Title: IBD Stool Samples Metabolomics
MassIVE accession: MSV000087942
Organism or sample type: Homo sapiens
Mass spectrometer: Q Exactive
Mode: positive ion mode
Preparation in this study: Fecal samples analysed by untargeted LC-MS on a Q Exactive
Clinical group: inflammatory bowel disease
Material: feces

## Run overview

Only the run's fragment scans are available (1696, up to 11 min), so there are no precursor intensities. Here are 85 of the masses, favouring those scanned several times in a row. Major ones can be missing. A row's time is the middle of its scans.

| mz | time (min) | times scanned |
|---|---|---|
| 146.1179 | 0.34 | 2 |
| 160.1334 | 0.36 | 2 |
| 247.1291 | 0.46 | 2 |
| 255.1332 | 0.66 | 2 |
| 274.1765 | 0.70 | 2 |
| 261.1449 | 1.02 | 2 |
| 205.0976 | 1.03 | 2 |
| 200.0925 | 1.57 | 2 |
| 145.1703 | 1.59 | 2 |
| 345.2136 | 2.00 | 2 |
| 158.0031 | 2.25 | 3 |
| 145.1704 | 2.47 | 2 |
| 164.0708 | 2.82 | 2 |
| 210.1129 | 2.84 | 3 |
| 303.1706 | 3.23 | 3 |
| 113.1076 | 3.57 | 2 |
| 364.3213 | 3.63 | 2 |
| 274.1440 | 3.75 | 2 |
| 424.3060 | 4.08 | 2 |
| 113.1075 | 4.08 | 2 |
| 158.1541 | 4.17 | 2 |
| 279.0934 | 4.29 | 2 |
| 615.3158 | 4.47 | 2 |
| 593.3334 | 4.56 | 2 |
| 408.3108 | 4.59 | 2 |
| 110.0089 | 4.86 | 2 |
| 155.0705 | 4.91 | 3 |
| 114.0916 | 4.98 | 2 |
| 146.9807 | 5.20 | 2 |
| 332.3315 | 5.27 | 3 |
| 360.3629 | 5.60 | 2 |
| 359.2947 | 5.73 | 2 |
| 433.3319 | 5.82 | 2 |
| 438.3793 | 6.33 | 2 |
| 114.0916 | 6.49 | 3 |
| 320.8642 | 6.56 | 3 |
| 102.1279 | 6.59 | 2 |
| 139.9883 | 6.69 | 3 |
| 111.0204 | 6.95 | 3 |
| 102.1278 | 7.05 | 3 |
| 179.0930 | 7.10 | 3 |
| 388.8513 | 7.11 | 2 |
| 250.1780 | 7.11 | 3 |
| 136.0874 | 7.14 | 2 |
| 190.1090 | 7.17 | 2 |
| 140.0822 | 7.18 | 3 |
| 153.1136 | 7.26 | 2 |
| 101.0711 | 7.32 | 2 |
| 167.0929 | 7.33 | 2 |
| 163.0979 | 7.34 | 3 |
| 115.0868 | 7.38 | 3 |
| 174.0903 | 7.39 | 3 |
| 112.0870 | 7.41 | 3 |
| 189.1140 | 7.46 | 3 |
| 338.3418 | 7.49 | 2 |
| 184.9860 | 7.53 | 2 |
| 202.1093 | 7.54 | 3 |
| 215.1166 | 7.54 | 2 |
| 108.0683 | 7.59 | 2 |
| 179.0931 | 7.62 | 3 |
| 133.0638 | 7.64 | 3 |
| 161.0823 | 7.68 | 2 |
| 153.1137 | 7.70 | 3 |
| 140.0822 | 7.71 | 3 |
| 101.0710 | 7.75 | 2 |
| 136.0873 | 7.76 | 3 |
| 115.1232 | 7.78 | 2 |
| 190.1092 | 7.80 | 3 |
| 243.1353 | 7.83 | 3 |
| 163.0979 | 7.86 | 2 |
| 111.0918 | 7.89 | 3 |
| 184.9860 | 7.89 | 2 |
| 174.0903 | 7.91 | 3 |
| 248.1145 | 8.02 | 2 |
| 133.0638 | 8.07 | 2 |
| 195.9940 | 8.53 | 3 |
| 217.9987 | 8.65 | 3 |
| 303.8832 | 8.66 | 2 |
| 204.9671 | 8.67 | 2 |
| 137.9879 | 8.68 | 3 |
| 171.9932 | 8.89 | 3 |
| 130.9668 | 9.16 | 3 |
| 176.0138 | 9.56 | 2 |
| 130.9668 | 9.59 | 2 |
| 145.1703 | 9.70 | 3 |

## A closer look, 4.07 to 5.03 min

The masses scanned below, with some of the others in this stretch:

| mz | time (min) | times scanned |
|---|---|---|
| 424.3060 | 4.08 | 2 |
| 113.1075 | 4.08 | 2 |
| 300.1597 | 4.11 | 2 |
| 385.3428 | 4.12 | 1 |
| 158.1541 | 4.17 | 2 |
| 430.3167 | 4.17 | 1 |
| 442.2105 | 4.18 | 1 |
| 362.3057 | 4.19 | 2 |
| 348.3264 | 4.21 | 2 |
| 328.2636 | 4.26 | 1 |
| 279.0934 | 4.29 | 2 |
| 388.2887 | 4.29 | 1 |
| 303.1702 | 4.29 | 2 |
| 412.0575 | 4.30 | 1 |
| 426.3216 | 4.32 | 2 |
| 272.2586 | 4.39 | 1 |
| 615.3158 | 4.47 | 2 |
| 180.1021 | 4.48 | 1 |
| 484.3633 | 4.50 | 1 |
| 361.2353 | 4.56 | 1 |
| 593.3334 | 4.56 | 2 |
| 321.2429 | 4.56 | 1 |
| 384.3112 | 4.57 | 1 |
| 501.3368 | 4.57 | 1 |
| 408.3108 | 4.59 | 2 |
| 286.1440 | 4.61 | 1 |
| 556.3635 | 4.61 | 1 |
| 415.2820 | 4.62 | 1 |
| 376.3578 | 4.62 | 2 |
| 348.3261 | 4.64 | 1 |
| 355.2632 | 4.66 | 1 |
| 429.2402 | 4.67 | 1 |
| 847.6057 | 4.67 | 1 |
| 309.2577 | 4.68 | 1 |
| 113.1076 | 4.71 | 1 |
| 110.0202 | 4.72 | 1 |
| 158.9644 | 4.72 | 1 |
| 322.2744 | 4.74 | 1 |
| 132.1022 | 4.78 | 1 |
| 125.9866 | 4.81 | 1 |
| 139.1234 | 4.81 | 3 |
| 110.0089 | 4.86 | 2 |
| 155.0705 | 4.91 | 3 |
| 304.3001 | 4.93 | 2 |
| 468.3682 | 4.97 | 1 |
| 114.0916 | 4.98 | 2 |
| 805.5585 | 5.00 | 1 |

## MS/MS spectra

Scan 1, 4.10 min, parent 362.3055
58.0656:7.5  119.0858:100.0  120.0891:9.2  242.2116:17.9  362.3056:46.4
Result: Composition C23H40NO2+; not identified further. Confidence 1.00.
Annotated peaks: 362.3056 precursor; 242.2116 C14H28NO2+; 119.0858 C9H11+; 58.0656 C3H8N+

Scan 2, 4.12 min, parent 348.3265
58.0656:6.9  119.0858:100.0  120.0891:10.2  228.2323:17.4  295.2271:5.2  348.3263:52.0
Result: Composition C23H42NO+; not identified further. Confidence 0.96. Class: Benzene and substituted derivatives.
Annotated peaks: 348.3263 precursor; 228.2323 C14H30NO+; 119.0858 C9H11+; 58.0656 C3H8N+

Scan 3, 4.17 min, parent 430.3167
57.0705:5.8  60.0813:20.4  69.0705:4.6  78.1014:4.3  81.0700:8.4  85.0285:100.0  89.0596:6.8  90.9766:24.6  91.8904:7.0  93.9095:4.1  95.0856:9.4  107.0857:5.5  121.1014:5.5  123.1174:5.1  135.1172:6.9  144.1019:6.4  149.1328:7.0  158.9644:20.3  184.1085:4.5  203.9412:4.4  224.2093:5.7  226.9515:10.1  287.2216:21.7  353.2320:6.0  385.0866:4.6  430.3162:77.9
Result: CAR 16:1;O2, C23H43NO6, [M+H]+; acylcarnitine by its class-specific fragments.
Annotated peaks: 430.3162 precursor; 353.2320 C20H33O5+; 287.2216 C16H31O4+; 149.1328 C11H17+; 144.1019 C7H14NO2+; 135.1172 C10H15+; 123.1174 C9H15+; 121.1014 C9H13+; 107.0857 C8H11+; 95.0856 C7H11+; 85.0285 C4H5O2+; 81.0700 C6H9+; 69.0705 C5H9+; 60.0813 C3H10N+; 57.0705 C4H9+

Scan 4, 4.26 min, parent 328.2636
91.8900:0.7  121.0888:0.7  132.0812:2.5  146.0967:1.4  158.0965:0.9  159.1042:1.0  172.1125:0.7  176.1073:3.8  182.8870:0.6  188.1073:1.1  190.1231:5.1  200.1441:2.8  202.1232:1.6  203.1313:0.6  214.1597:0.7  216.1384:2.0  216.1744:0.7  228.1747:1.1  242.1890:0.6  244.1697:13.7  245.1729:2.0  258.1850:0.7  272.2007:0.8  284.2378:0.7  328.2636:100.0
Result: Composition C22H34NO+; not identified further. Confidence 0.99.
Annotated peaks: 328.2636 precursor; 284.2378 C20H30N+ loss of C2H4O; 272.2007 C18H26NO+ loss of C4H8; 258.1850 C17H24NO+ loss of C5H10; 244.1697 C16H22NO+ loss of C6H12; 228.1747 C16H22N+; 216.1744 C15H22N+; 216.1384 C14H18NO+; 214.1597 C15H20N+; 202.1232 C13H16NO+; 200.1441 C14H18N+; 190.1231 C12H16NO+; 188.1073 C12H14NO+; 176.1073 C11H14NO+; 172.1125 C12H14N+; 158.0965 C11H12N+; 146.0967 C10H12N+; 132.0812 C9H10N+

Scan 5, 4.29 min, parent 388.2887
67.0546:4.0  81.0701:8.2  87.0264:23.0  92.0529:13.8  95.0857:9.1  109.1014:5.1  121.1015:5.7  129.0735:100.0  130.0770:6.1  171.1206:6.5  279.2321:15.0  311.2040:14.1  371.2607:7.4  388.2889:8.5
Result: Candidate ion formulas, none certain: C21H42NO3S+, score 0.74. Top candidate: [M+H]+ of C21H41NO3S. Assuming C21H42NO3S+: peaks explained: 311.2040 C18H31O2S+, 279.2321 C18H31O2+, 171.1206 C10H19S+, 129.0735 C7H13S+, 121.1015 C9H13+, 109.1014 C8H13+, 95.0857 C7H11+, 92.0529 C3H10NS+, 87.0264 C4H7S+, 81.0701 C6H9+, 67.0546 C5H7+.

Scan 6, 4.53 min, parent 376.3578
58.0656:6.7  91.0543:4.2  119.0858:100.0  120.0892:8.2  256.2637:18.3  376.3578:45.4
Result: Likely formula C25H46NO ([M]+, ion C25H46NO+). Confidence 0.75. Class: Benzene and substituted derivatives.
Annotated peaks: 376.3578 precursor; 256.2637 C16H34NO+; 119.0858 C9H11+; 91.0543 C7H7+; 58.0656 C3H8N+
Chance of each structure for C25H46NO [M]+: CCc1ccc(C[N+](C)(C)CCCCCCCCCCCCCCO)cc1 (in silico): 15%; not listed: 85%

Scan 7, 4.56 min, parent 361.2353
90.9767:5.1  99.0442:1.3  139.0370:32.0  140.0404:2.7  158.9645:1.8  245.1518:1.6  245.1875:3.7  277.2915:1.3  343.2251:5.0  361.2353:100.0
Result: Likely formula C20H34O4 ([M+Na]+, ion C20H34NaO4+). Confidence 0.94.
Annotated peaks: 361.2353 precursor; 343.2251 C20H32NaO3+ loss of H2O; 245.1875 C15H26NaO+; 245.1518 C14H22NaO2+; 139.0370 C5H8NaO3+; 99.0442 C5H7O2+

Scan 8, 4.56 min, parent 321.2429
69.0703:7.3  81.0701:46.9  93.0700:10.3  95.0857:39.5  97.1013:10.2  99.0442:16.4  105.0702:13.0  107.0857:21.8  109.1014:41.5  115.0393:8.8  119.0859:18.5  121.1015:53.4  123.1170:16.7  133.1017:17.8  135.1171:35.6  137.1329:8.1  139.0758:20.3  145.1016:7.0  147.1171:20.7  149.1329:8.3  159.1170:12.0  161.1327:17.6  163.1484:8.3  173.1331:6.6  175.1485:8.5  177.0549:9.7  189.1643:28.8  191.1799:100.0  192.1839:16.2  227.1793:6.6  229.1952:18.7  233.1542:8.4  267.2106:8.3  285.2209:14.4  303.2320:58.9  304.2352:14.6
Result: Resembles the [M+H]+ spectrum of Sclareolide (CC1(C)CCCC2(C)C1CCC1(C)OC(=O)CC12, m/z 251.2006); the precursor differs by +C4H6O. Formula C20H32O3, [M+H]+. The scaffold is a hypothesis.
Annotated peaks: 303.2320 C20H31O2+ loss of H2O; 285.2209 C20H29O+ loss of 2 H2O; 233.1542 C15H21O2+ loss of C5H12O; 191.1799 C14H23+; 189.1643 C14H21+; 175.1485 C13H19+; 173.1331 C13H17+; 163.1484 C12H19+; 161.1327 C12H17+; 159.1170 C12H15+; 149.1329 C11H17+; 147.1171 C11H15+; 145.1016 C11H13+; 139.0758 C8H11O2+; 137.1329 C10H17+; 135.1171 C10H15+; 133.1017 C10H13+; 123.1170 C9H15+; 121.1015 C9H13+; 119.0859 C9H11+; 109.1014 C8H13+; 107.0857 C8H11+; 97.1013 C7H13+; 95.0857 C7H11+; 93.0700 C7H9+; 81.0701 C6H9+; 69.0703 C5H9+

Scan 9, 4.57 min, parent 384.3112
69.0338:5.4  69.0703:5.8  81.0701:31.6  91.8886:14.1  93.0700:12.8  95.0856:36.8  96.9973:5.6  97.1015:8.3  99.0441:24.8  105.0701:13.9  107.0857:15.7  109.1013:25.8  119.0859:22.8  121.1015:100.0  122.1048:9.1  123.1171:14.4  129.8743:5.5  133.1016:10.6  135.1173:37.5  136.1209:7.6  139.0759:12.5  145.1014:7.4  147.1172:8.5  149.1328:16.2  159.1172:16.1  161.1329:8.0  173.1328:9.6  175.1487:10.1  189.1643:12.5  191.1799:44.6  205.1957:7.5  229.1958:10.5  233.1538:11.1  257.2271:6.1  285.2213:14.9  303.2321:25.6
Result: Tentative composition C22H42NO4+. Confidence 0.90. Class: Prenol lipids.
Annotated peaks: 303.2321 C20H31O2+; 285.2213 C20H29O+; 257.2271 C19H29+; 205.1957 C15H25+; 191.1799 C14H23+; 189.1643 C14H21+; 175.1487 C13H19+; 173.1328 C13H17+; 161.1329 C12H17+; 159.1172 C12H15+; 149.1328 C11H17+; 147.1172 C11H15+; 145.1014 C11H13+; 139.0759 C8H11O2+; 135.1173 C10H15+; 133.1016 C10H13+; 123.1171 C9H15+; 121.1015 C9H13+; 119.0859 C9H11+; 109.1013 C8H13+; 107.0857 C8H11+; 105.0701 C8H9+; 99.0441 C5H7O2+; 97.1015 C7H13+; 95.0856 C7H11+; 93.0700 C7H9+; 81.0701 C6H9+; 69.0703 C5H9+; 69.0338 C4H5O+

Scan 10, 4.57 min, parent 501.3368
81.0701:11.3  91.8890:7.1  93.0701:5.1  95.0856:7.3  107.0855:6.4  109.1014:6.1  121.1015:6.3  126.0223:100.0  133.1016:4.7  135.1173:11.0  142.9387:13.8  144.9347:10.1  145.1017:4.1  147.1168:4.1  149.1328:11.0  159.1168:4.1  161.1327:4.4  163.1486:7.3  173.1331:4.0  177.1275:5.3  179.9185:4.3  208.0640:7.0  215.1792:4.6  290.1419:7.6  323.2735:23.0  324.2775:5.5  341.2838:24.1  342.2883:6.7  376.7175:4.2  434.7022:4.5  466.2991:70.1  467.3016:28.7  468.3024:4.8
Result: Taurolithocholic acid, CC(CCC(=O)NCCS(=O)(=O)O)C1CCC2C3CCC4CC(O)CCC4(C)C3CCC12C or a close isomer (C26H45NO5S, [M+NH4]+). Confidence 0.93. Class: Steroids and steroid derivatives.
Annotated peaks: 466.2991 C26H44NO4S+ loss of H2O + NH3; 341.2838 C24H37O+; 323.2735 C24H35+; 290.1419 C13H24NO4S+; 215.1792 C16H23+; 208.0640 C7H14NO4S+; 177.1275 C12H17O+; 173.1331 C13H17+; 163.1486 C12H19+; 161.1327 C12H17+; 159.1168 C12H15+; 149.1328 C11H17+; 147.1168 C11H15+; 145.1017 C11H13+; 135.1173 C10H15+; 133.1016 C10H13+; 126.0223 C2H8NO3S+; 121.1015 C9H13+; 109.1014 C8H13+; 107.0855 C8H11+; 95.0856 C7H11+; 93.0701 C7H9+; 81.0701 C6H9+
Chance of each structure for C26H45NO5S [M+NH4]+: Taurolithocholic acid, CC(CCC(=O)NCCS(=O)(=O)O)C1CCC2C3CCC4CC(O)CCC4(C)C3CCC12C: 41%; CC(CCC(=O)NCCS(=O)(=O)O)C1CCC2C3CCC4CC(O)CCC4(C)C3CC(C)C12: 3%; not listed: 56%

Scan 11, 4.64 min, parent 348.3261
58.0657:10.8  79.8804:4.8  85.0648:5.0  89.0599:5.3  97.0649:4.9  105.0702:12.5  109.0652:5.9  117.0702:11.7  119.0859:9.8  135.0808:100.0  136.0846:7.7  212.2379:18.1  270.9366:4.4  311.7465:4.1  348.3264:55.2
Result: Composition C23H42NO+; not identified further. Confidence 1.00. Class: Benzene and substituted derivatives.
Annotated peaks: 348.3264 precursor; 212.2379 C14H30N+; 135.0808 C9H11O+; 119.0859 C9H11+; 117.0702 C9H9+; 109.0652 C7H9O+; 105.0702 C8H9+; 97.0649 C6H9O+; 85.0648 C5H9O+; 58.0657 C3H8N+

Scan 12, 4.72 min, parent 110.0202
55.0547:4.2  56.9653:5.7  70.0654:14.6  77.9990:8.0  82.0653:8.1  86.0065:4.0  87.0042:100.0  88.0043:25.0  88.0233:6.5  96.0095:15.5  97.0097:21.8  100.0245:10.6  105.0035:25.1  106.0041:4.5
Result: Likely inorganic or metal-containing ion. Confidence 0.91.

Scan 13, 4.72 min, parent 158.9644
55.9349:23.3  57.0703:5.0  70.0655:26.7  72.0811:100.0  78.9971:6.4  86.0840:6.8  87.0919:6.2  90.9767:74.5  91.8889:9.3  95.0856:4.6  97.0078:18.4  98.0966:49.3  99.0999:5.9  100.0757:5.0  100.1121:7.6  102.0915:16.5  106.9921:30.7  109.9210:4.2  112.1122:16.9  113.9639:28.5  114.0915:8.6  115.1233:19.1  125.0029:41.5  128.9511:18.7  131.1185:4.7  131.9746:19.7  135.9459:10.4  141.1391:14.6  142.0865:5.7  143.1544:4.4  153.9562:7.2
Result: No confident match or formula.

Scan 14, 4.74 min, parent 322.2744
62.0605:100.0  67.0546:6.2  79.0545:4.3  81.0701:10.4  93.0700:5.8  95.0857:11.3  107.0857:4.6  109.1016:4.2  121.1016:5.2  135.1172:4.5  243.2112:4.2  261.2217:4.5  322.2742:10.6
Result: Tentatively the lipid NAE 18:3 (C20H35NO2, [M+H]+). Confidence 0.97.
Annotated peaks: 322.2742 precursor; 261.2217 C18H29O+ loss of C2H7NO; 243.2112 C18H27+; 135.1172 C10H15+; 121.1016 C9H13+; 109.1016 C8H13+; 107.0857 C8H11+; 95.0857 C7H11+; 93.0700 C7H9+; 81.0701 C6H9+; 79.0545 C6H7+; 67.0546 C5H7+; 62.0605 C2H8NO+

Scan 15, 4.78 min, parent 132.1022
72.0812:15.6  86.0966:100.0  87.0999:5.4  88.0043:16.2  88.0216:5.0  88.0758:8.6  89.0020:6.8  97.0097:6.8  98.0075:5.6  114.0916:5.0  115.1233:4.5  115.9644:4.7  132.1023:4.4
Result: Tentatively Leucine, CC(C)CC(N)C(=O)O or a related isomer (C6H13NO2, [M+H]+). Confidence 0.68. Class: Carboxylic acids and derivatives.
Annotated peaks: 132.1023 precursor; 114.0916 C6H12NO+ loss of H2O; 88.0758 C4H10NO+ loss of C2H4O; 86.0966 C5H12N+ loss of CH2O2; 72.0812 C4H10N+ loss of C2H4O2

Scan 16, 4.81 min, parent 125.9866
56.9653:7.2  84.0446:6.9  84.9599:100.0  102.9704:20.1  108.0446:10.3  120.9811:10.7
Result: Reads as calcium adduct ion (CaC3H4NO2+). Confidence 0.65.

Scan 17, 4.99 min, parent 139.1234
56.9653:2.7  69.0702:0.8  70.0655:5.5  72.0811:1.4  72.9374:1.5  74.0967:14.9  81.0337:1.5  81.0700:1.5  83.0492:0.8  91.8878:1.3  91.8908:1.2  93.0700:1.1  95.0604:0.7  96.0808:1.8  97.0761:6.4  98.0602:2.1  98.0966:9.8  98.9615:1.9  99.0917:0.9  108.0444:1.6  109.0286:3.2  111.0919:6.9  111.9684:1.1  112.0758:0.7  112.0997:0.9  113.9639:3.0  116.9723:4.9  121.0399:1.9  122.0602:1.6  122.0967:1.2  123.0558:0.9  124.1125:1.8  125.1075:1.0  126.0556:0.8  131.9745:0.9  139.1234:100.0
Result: Tentative composition C8H15N2+. This scan alone may not settle the call. Confidence 0.86.
Annotated peaks: 139.1234 precursor; 125.1075 C7H13N2+ loss of CH2; 122.0967 C8H12N+ loss of NH3; 111.0919 C6H11N2+ loss of C2H4; 99.0917 C5H11N2+ loss of C3H4; 98.0966 C6H12N+ loss of C2H3N; 97.0761 C5H9N2+ loss of C3H6; 96.0808 C6H10N+ loss of C2H5N; 95.0604 C5H7N2+ loss of C3H8; 93.0700 C7H9+ loss of CH6N2; 81.0700 C6H9+ loss of C2H6N2; 74.0967 C4H12N+ loss of C4H3N; 72.0811 C4H10N+ loss of C4H5N; 70.0655 C4H8N+ loss of C4H7N; 69.0702 C5H9+ loss of C3H6N2

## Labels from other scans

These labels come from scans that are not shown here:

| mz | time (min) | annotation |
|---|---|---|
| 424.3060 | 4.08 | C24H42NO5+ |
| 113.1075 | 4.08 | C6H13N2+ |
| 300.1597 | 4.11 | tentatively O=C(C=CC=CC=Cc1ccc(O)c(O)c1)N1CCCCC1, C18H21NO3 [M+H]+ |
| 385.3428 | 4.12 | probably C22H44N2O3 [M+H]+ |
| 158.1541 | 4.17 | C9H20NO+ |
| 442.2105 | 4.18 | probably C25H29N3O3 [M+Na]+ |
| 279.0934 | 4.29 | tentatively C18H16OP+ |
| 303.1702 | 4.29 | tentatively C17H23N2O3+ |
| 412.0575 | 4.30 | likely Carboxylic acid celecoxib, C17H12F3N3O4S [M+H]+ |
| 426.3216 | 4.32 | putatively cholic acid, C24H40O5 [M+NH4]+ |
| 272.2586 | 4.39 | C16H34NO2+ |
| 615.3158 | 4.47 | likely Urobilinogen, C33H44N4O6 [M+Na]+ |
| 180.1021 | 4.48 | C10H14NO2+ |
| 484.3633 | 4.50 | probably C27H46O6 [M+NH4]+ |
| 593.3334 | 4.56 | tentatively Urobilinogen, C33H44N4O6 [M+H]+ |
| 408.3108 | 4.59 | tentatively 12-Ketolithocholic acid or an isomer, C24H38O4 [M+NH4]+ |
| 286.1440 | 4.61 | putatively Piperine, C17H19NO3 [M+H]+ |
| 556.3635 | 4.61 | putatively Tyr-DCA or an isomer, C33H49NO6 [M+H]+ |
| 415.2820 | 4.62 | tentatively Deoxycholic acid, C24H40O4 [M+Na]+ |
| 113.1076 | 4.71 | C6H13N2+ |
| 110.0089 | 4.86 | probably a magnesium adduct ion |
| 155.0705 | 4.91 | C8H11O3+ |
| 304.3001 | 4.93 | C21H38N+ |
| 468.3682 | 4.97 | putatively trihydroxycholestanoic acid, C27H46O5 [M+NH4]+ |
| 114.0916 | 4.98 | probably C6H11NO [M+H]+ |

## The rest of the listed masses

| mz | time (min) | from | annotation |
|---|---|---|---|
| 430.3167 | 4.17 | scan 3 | CAR 16:1;O2, C23H43NO6 [M+H]+ |
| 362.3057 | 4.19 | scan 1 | C23H40NO2+ |
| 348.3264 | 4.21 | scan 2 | C23H42NO+ |
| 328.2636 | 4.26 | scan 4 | C22H34NO+ |
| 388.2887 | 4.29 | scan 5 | unassigned |
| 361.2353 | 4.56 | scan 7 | probably C20H34O4 [M+Na]+ |
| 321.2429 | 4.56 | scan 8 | probably C20H32O3 [M+H]+ |
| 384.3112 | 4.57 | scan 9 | tentatively C22H42NO4+ |
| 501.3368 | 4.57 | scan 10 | Taurolithocholic acid or an isomer, C26H45NO5S [M+NH4]+ |
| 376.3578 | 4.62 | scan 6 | probably C25H46NO [M]+ |
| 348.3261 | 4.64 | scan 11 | C23H42NO+ |
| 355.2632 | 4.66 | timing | probably [M+H-2H2O]+ of the molecule that gives 408.3108 (tentatively 12-Ketolithocholic acid or an isomer) |
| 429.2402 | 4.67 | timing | probably [M+K]+ of the molecule that gives 408.3108 (tentatively 12-Ketolithocholic acid or an isomer) |
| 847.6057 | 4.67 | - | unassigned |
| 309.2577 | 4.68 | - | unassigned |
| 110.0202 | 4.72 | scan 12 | probably an inorganic or metal-containing ion |
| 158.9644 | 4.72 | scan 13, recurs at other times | unassigned (perhaps background, or a peak's tail) |
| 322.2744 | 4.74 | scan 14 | tentatively NAE 18:3, C20H35NO2 [M+H]+ |
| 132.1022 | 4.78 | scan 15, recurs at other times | tentatively Leucine or an isomer, C6H13NO2 [M+H]+ (perhaps background, or a peak's tail) |
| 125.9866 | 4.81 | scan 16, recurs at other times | probably a calcium adduct ion (perhaps background, or a peak's tail) |
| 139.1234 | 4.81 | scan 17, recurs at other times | tentatively C8H15N2+ (perhaps background, or a peak's tail) |
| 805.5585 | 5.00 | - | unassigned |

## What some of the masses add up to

- At 4.59 min, 3 masses probably come from one molecule, tentatively 12-Ketolithocholic acid or an isomer (C24H38O4): 408.3108 [M+NH4]+, 429.2402 [M+K]+ and 355.2632 [M+H-2H2O]+.